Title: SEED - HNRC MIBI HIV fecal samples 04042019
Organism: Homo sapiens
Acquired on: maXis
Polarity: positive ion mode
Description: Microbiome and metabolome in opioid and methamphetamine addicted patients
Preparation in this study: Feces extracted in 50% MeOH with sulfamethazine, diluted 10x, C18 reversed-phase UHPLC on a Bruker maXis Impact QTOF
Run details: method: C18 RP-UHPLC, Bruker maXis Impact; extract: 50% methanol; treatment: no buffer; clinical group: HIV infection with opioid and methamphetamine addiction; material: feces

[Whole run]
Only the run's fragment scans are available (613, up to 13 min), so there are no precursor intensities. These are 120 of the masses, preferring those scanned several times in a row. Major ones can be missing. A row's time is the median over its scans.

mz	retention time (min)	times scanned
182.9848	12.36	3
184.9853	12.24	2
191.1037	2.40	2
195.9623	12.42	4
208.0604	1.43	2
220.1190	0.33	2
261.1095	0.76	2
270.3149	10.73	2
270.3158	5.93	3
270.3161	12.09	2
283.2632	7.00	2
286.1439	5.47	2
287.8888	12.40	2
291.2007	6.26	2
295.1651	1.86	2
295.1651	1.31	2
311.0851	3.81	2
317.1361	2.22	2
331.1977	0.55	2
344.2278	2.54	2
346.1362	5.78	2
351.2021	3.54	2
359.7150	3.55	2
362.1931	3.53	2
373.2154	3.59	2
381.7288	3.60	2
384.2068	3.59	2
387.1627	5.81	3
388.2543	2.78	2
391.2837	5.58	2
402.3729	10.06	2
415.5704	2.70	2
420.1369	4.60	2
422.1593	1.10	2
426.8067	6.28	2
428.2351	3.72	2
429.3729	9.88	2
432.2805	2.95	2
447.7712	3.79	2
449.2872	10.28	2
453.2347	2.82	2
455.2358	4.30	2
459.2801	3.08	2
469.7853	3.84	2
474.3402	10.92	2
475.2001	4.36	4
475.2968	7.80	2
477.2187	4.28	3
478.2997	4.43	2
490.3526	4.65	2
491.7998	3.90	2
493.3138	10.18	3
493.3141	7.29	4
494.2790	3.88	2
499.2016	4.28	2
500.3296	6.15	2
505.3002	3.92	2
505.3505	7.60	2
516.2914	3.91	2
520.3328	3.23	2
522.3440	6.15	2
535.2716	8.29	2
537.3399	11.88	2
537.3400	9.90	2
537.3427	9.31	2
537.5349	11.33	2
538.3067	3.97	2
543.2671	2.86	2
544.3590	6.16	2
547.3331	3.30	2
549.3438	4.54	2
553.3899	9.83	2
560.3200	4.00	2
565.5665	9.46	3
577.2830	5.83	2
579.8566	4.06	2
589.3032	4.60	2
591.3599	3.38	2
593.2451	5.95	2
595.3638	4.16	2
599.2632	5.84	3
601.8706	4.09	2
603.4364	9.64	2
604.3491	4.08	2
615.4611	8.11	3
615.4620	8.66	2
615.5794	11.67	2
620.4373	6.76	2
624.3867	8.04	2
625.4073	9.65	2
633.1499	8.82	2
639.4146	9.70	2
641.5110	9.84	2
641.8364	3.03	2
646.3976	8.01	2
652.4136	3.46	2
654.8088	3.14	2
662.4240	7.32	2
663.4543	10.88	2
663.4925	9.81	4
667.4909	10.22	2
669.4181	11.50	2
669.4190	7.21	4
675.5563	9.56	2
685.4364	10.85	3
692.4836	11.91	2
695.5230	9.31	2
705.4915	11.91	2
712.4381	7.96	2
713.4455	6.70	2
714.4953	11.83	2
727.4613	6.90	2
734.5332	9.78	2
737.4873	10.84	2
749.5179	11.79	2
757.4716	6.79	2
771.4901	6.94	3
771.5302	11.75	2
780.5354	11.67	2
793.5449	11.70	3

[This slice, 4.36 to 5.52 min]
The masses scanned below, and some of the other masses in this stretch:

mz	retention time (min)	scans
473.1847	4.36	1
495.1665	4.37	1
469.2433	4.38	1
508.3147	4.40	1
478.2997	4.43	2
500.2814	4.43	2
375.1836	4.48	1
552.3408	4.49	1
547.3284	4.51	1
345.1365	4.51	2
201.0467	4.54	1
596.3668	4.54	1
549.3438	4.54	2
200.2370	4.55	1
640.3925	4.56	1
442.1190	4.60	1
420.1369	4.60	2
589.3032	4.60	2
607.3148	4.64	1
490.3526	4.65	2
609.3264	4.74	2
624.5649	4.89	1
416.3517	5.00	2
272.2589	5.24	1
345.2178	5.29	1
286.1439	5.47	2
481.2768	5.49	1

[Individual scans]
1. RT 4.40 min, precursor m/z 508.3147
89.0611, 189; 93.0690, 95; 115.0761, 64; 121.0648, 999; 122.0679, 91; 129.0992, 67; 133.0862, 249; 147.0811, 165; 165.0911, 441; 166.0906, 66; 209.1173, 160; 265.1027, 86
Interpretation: [M+NH4]+ of C24H42O10, probably OCCOCCOCCOCCOCCOCCOCCOCCOCCOc1ccccc1.
Fragment ions: 209.1173 C12H17O3+ | 165.0911 C10H13O2+ | 133.0862 C6H13O3+ | 121.0648 C8H9O+ | 93.0690 C7H9+
Possible structures for C24H42O10 [M+NH4]+ (probability): OCCOCCOCCOCCOCCOCCOCCOCCOCCOc1ccccc1 (74%) | not listed (26%)

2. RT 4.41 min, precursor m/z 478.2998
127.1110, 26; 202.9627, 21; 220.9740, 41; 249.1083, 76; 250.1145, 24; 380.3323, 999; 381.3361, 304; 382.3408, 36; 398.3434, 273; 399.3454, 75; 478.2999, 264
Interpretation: Best ion formula, uncertain: C27H44NO4S+. A better scan would help confirm this.

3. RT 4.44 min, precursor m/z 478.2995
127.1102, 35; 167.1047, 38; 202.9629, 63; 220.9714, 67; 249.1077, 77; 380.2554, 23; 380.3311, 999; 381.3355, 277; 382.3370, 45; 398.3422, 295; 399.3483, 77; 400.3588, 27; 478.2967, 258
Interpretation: Best ion formula, uncertain: C27H44NO4S+.
Fragment ions: 478.2967 precursor | 398.3422 C27H44NO+ | 380.3311 C27H42N+

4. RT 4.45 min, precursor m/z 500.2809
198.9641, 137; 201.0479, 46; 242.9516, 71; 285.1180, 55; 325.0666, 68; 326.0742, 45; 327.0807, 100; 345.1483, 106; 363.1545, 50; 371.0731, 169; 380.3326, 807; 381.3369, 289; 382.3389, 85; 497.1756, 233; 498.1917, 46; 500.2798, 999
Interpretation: Best ion formula, uncertain: C27H43NNaO4S+.

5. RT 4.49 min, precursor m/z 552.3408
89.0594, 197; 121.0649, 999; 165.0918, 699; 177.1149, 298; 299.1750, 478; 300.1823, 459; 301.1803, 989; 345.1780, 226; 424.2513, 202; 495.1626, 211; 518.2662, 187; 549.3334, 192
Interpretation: Best ion formula, uncertain: C26H50NO11+. A better scan would help confirm this.
Fragment ions: 424.2513 C19H38NO9+ | 345.1780 C16H27NO7+• | 301.1803 C19H25O3+ | 177.1149 C11H15NO+• | 121.0649 C8H9O+ | 89.0594 C4H9O2+

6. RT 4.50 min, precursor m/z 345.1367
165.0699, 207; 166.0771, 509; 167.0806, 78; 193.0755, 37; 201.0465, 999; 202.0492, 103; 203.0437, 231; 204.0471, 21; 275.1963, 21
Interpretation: [M+H]+ of C19H21ClN2O2, probably De(carboxymethoxy) cetirizine acetic acid, O=C(O)CN1CCN(C(c2ccccc2)c2ccc(Cl)cc2)CC1. Likely class: Benzene and substituted derivatives.
Fragment ions: 201.0465 C13H10Cl+ | 166.0771 C13H10+• | 165.0699 C13H9+
Possible structures for C19H21ClN2O2 [M+H]+ (probability): De(carboxymethoxy) cetirizine acetic acid, O=C(O)CN1CCN(C(c2ccccc2)c2ccc(Cl)cc2)CC1 (78%) | not listed (22%)

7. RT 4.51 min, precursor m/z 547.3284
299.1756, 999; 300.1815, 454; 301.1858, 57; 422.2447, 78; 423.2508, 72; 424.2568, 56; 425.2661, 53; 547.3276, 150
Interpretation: Likely formula C32H42N4O4 ([M+H]+, ion C32H43N4O4+).
Fragment ions: 547.3276 precursor | 424.2568 C25H34N3O3+ | 423.2508 C27H35O4+ | 299.1756 C18H23N2O2+

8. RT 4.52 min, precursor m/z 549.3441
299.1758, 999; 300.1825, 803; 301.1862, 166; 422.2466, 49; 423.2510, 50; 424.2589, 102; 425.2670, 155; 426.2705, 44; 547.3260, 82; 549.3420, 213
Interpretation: Likely formula C32H44N4O4 ([M+H]+, ion C32H45N4O4+). A better scan would help confirm this.
Fragment ions: 549.3420 precursor | 425.2670 C27H37O4+ | 424.2589 C25H34N3O3+ | 423.2510 C27H35O4+ | 422.2466 C30H32NO+ | 300.1825 C18H24N2O2+• | 299.1758 C18H23N2O2+

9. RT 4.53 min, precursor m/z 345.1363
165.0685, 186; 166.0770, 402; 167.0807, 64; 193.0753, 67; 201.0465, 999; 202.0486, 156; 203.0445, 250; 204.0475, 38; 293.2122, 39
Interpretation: [M+H]+ of C19H21ClN2O2, probably De(carboxymethoxy) cetirizine acetic acid, O=C(O)CN1CCN(C(c2ccccc2)c2ccc(Cl)cc2)CC1.
Fragment ions: 201.0465 C13H10Cl+ | 193.0753 C13H9N2+ | 166.0770 C13H10+• | 165.0685 C13H9+
Possible structures for C19H21ClN2O2 [M+H]+ (probability): De(carboxymethoxy) cetirizine acetic acid, O=C(O)CN1CCN(C(c2ccccc2)c2ccc(Cl)cc2)CC1 (78%) | not listed (22%)

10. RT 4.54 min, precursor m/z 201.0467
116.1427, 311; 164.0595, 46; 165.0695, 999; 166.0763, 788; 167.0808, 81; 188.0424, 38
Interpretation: Best ion formula, uncertain: C13H10Cl+. The call may need more than this one scan.
Fragment ions: 166.0763 C13H10+• | 165.0695 C13H9+
Possible structures for C13H11ClO [M+H-H2O]+ (probability): 4-Chlorobenzhydrol, OC(c1ccccc1)c1ccc(Cl)cc1 (29%) | (2-chlorophenyl)(phenyl)methanol, OC(c1ccccc1)c1ccccc1Cl (16%) | not listed (55%)

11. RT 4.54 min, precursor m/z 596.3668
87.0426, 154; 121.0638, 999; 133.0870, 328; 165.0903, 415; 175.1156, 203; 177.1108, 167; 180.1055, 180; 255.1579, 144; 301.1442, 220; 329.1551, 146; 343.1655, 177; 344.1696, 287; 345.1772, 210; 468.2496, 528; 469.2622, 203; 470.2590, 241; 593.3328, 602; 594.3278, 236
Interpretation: Composition C28H54NO12+; not identified further. A better scan would help confirm this.

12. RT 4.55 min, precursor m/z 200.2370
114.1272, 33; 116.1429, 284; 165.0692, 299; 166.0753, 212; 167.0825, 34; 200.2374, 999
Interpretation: Composition C13H30N+; not identified further. A better scan would help confirm this.

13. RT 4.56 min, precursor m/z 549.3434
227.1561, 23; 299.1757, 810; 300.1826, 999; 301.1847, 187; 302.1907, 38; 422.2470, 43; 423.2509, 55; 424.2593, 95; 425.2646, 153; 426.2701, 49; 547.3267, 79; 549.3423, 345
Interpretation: Likely formula C32H44N4O4 ([M+H]+, ion C32H45N4O4+). A better scan would help confirm this.
Fragment ions: 549.3423 precursor | 425.2646 C25H35N3O3+• | 424.2593 C25H34N3O3+ | 423.2509 C27H35O4+ | 422.2470 C30H32NO+ | 300.1826 C18H24N2O2+• | 299.1757 C18H23N2O2+

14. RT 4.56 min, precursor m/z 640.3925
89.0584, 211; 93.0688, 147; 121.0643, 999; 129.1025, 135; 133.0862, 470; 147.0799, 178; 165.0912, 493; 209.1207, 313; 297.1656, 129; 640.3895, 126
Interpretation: [M+NH4]+ of C30H54O13, probably OCCOCCOCCOCCOCCOCCOCCOCCOCCOCCOCCOCCOc1ccccc1. Likely class: Phenol ethers.
Fragment ions: 640.3895 precursor | 165.0912 C10H13O2+ | 147.0799 C10H11O+ | 133.0862 C6H13O3+ | 121.0643 C8H9O+ | 93.0688 C7H9+
Possible structures for C30H54O13 [M+NH4]+ (probability): OCCOCCOCCOCCOCCOCCOCCOCCOCCOCCOCCOCCOc1ccccc1 (74%) | not listed (26%)

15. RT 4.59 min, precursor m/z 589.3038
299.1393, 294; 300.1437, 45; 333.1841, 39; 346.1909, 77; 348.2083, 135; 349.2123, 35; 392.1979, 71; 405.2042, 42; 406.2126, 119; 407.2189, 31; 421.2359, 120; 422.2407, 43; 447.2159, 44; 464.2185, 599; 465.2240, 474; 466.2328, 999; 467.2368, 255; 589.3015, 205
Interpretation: Likely formula C33H40N4O6 ([M+H]+, ion C33H41N4O6+).
Fragment ions: 589.3015 precursor | 466.2328 C26H32N3O5+ | 447.2159 C28H31O5+ | 405.2042 C26H29O4+ | 348.2083 C24H28O2+• | 346.1909 C22H24N3O+ | 299.1393 C17H19N2O3+
Possible structures for C33H40N4O6 [M+H]+ (probability): CC=C1C(=CC2=NC(=Cc3[nH]c(CC4NC(=O)C(CC)=C4C)c(C)c3CCC(=O)O)C(CCC(=O)O)=C2C)NC(=O)C1C (in silico) (13%) | not listed (87%)

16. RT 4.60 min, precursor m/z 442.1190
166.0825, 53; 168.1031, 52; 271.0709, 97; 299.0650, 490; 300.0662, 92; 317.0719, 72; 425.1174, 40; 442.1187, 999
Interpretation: [M+Na]+ of C20H19F2N3O5, probably Dolutegravir, CC1CCOC2Cn3cc(C(=O)NCc4ccc(F)cc4F)c(=O)c(O)c3C(=O)N12.
Possible structures for C20H19F2N3O5 [M+Na]+ (probability): Dolutegravir, CC1CCOC2Cn3cc(C(=O)NCc4ccc(F)cc4F)c(=O)c(O)c3C(=O)N12 (86%) | not listed (14%)

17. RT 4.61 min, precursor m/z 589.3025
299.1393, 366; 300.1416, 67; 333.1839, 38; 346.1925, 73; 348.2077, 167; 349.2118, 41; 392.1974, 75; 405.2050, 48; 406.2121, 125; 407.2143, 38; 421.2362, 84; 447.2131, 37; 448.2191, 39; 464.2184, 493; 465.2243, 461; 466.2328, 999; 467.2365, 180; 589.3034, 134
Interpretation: Likely formula C33H40N4O6 ([M+H]+, ion C33H41N4O6+). Likely class: Tetrapyrroles and derivatives.
Fragment ions: 589.3034 precursor | 466.2328 C26H32N3O5+ | 406.2121 C24H28N3O3+ | 405.2050 C26H29O4+ | 299.1393 C17H19N2O3+
Possible structures for C33H40N4O6 [M+H]+ (probability): CC=C1C(=CC2=NC(=Cc3[nH]c(CC4NC(=O)C(CC)=C4C)c(C)c3CCC(=O)O)C(CCC(=O)O)=C2C)NC(=O)C1C (in silico) (13%) | not listed (87%)

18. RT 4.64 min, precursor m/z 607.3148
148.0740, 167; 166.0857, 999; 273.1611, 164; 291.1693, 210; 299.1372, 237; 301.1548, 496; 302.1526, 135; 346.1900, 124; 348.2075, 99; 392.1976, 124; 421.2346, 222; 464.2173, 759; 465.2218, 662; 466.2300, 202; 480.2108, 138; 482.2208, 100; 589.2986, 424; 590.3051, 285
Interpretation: Likely formula C33H42N4O7 ([M+H]+, ion C33H43N4O7+).
Fragment ions: 590.3051 C33H42N4O6+• | 589.2986 C33H41N4O6+ | 482.2208 C30H30N2O4+• | 480.2108 C26H30N3O6+ | 466.2300 C26H32N3O5+ | 464.2173 C26H30N3O5+ | 346.1900 C22H24N3O+ | 302.1526 C21H20NO+ | 301.1548 C17H21N2O3+ | 299.1372 C17H19N2O3+ | 291.1693 C16H23N2O3+ | 166.0857 C9H12NO2+ | 148.0740 C7H8N4+•

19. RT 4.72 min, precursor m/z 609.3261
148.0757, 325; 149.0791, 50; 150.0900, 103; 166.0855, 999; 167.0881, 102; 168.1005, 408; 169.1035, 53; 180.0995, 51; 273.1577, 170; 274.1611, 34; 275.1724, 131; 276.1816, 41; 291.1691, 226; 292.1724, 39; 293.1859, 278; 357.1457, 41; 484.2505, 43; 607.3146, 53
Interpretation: Likely formula C33H44N4O7 ([M+H]+, ion C33H45N4O7+).
Fragment ions: 293.1859 C16H25N2O3+ | 291.1691 C16H23N2O3+ | 273.1577 C16H21N2O2+ | 166.0855 C9H12NO2+ | 150.0900 C9H12NO+ | 148.0757 C9H10NO+
Possible structures for C33H44N4O7 [M+H]+ (probability): CCC1=C(C)C(Cc2[nH]c(Cc3[nH]c(CC4NC(=O)C(C)=C4CCO)c(C)c3CCC(=O)O)c(CCC(=O)O)c2C)NC1=O (10%) | not listed (90%)

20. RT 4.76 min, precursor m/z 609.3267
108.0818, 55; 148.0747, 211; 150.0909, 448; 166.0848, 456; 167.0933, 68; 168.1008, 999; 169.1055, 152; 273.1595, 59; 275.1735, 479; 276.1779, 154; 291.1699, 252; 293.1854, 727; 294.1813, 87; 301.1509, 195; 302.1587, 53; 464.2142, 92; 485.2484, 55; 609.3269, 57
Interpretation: Likely formula C33H44N4O7 ([M+H]+, ion C33H45N4O7+).
Fragment ions: 609.3269 precursor | 464.2142 C26H30N3O5+ | 302.1587 C14H24NO6+ | 294.1813 C15H24N3O3+ | 293.1854 C16H25N2O3+ | 291.1699 C16H23N2O3+ | 275.1735 C16H23N2O2+ | 273.1595 C16H21N2O2+ | 168.1008 C9H14NO2+ | 166.0848 C7H10N4O+• | 150.0909 C9H12NO+ | 148.0747 C9H10NO+
Possible structures for C33H44N4O7 [M+H]+ (probability): CCC1=C(C)C(Cc2[nH]c(Cc3[nH]c(CC4NC(=O)C(C)=C4CCO)c(C)c3CCC(=O)O)c(CCC(=O)O)c2C)NC1=O (10%) | not listed (90%)

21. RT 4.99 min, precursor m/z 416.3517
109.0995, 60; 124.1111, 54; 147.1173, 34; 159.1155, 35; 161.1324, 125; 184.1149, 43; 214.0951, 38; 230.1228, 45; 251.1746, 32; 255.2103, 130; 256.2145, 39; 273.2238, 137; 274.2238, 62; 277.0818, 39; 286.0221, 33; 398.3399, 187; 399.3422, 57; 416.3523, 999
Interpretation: Composition C27H46NO2+; not identified further. A better scan would help confirm this.

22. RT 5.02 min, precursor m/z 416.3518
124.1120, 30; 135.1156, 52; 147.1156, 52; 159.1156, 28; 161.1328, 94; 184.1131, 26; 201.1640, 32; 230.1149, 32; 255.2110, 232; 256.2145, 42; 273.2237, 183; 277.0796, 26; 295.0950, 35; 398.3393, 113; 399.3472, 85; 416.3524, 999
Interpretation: [M+H]+ of C27H45NO2, probably Tomatidine, CC1CCC2(NC1)OC1CC3C4CCC5CC(O)CCC5(C)C4CCC3(C)C1C2C.
Fragment ions: 416.3524 precursor | 399.3472 C27H45NO+• | 398.3393 C27H44NO+ | 255.2110 C19H27+ | 201.1640 C15H21+ | 161.1328 C12H17+ | 159.1156 C12H15+ | 147.1156 C11H15+ | 135.1156 C10H15+ | 124.1120 C8H14N+
Possible structures for C27H45NO2 [M+H]+ (probability): Tomatidine, CC1CCC2(NC1)OC1CC3C4CCC5CC(O)CCC5(C)C4CCC3(C)C1C2C (87%) | not listed (13%)

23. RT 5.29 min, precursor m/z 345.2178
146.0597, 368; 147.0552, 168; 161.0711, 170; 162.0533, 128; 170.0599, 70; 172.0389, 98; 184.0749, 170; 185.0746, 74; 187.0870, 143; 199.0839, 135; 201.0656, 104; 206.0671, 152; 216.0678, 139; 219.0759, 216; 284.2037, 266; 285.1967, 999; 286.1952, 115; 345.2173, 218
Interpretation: Likely formula C20H28N2O3 ([M+H]+, ion C20H29N2O3+).
Fragment ions: 345.2173 precursor | 285.1967 C18H25N2O+ | 219.0759 C11H11N2O3+ | 206.0671 C10H10N2O3+• | 201.0656 C11H9N2O2+ | 187.0870 C11H11N2O+ | 184.0749 C12H10NO+ | 172.0389 C10H6NO2+ | 170.0599 C11H8NO+ | 161.0711 C9H9N2O+ | 147.0552 C8H7N2O+ | 146.0597 C9H8NO+

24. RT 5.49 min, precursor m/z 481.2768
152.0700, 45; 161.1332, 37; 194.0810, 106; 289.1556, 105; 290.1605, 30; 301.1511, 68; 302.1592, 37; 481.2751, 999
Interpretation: Composition C24H42NaO8+; not identified further. Another ion of the same compound would help confirm this.

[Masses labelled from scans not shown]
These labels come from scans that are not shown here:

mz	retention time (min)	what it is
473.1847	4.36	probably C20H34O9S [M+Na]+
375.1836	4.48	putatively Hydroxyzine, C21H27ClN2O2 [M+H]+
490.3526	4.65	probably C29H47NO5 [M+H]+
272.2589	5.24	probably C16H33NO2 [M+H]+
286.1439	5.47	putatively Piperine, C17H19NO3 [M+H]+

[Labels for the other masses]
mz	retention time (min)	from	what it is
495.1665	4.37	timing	probably [M+2Na-H]+ of the molecule that gives 473.1847 (C20H34O9S)
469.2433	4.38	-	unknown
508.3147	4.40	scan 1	likely OCCOCCOCCOCCOCCOCCOCCOCCOCCOc1ccccc1, C24H42O10 [M+NH4]+, usually a lab contaminant
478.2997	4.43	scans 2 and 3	tentatively C27H44NO4S+
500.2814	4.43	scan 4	tentatively C27H43NNaO4S+
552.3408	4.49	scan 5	tentatively C26H50NO11+
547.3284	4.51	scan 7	probably C32H42N4O4 [M+H]+
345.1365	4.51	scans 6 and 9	likely De(carboxymethoxy) cetirizine acetic acid, C19H21ClN2O2 [M+H]+
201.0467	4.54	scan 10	tentatively C13H10Cl+
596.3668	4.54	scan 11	probably C28H54NO12+
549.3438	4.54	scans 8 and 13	probably C32H44N4O4 [M+H]+
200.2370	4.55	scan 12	probably C13H30N+
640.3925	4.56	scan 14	likely OCCOCCOCCOCCOCCOCCOCCOCCOCCOCCOCCOCCOc1ccccc1, C30H54O13 [M+NH4]+, usually a lab contaminant
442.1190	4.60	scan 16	likely Dolutegravir, C20H19F2N3O5 [M+Na]+
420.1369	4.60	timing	probably [M+H]+ of the molecule that gives 442.1190 (likely Dolutegravir)
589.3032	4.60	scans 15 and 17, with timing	probably [M+H-H2O]+ of the molecule that gives 607.3148 (C33H42N4O7)
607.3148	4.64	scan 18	probably C33H42N4O7 [M+H]+
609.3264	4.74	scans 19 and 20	probably C33H44N4O7 [M+H]+
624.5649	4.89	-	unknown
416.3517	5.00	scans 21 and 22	likely Tomatidine, C27H45NO2 [M+H]+
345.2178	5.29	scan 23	probably C20H28N2O3 [M+H]+
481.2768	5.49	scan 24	probably C24H42NaO8+

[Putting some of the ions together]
- At 4.36 min, 2 masses probably come from one molecule, C20H34O9S: 473.1847 [M+Na]+ and 495.1665 [M+2Na-H]+.
- At 4.60 min, 2 masses probably come from one molecule, likely Dolutegravir (C20H19F2N3O5): 442.1190 [M+Na]+ and 420.1369 [M+H]+.
- At 4.64 min, 2 masses probably come from one molecule, C33H42N4O7: 607.3148 [M+H]+ and 589.3032 [M+H-H2O]+.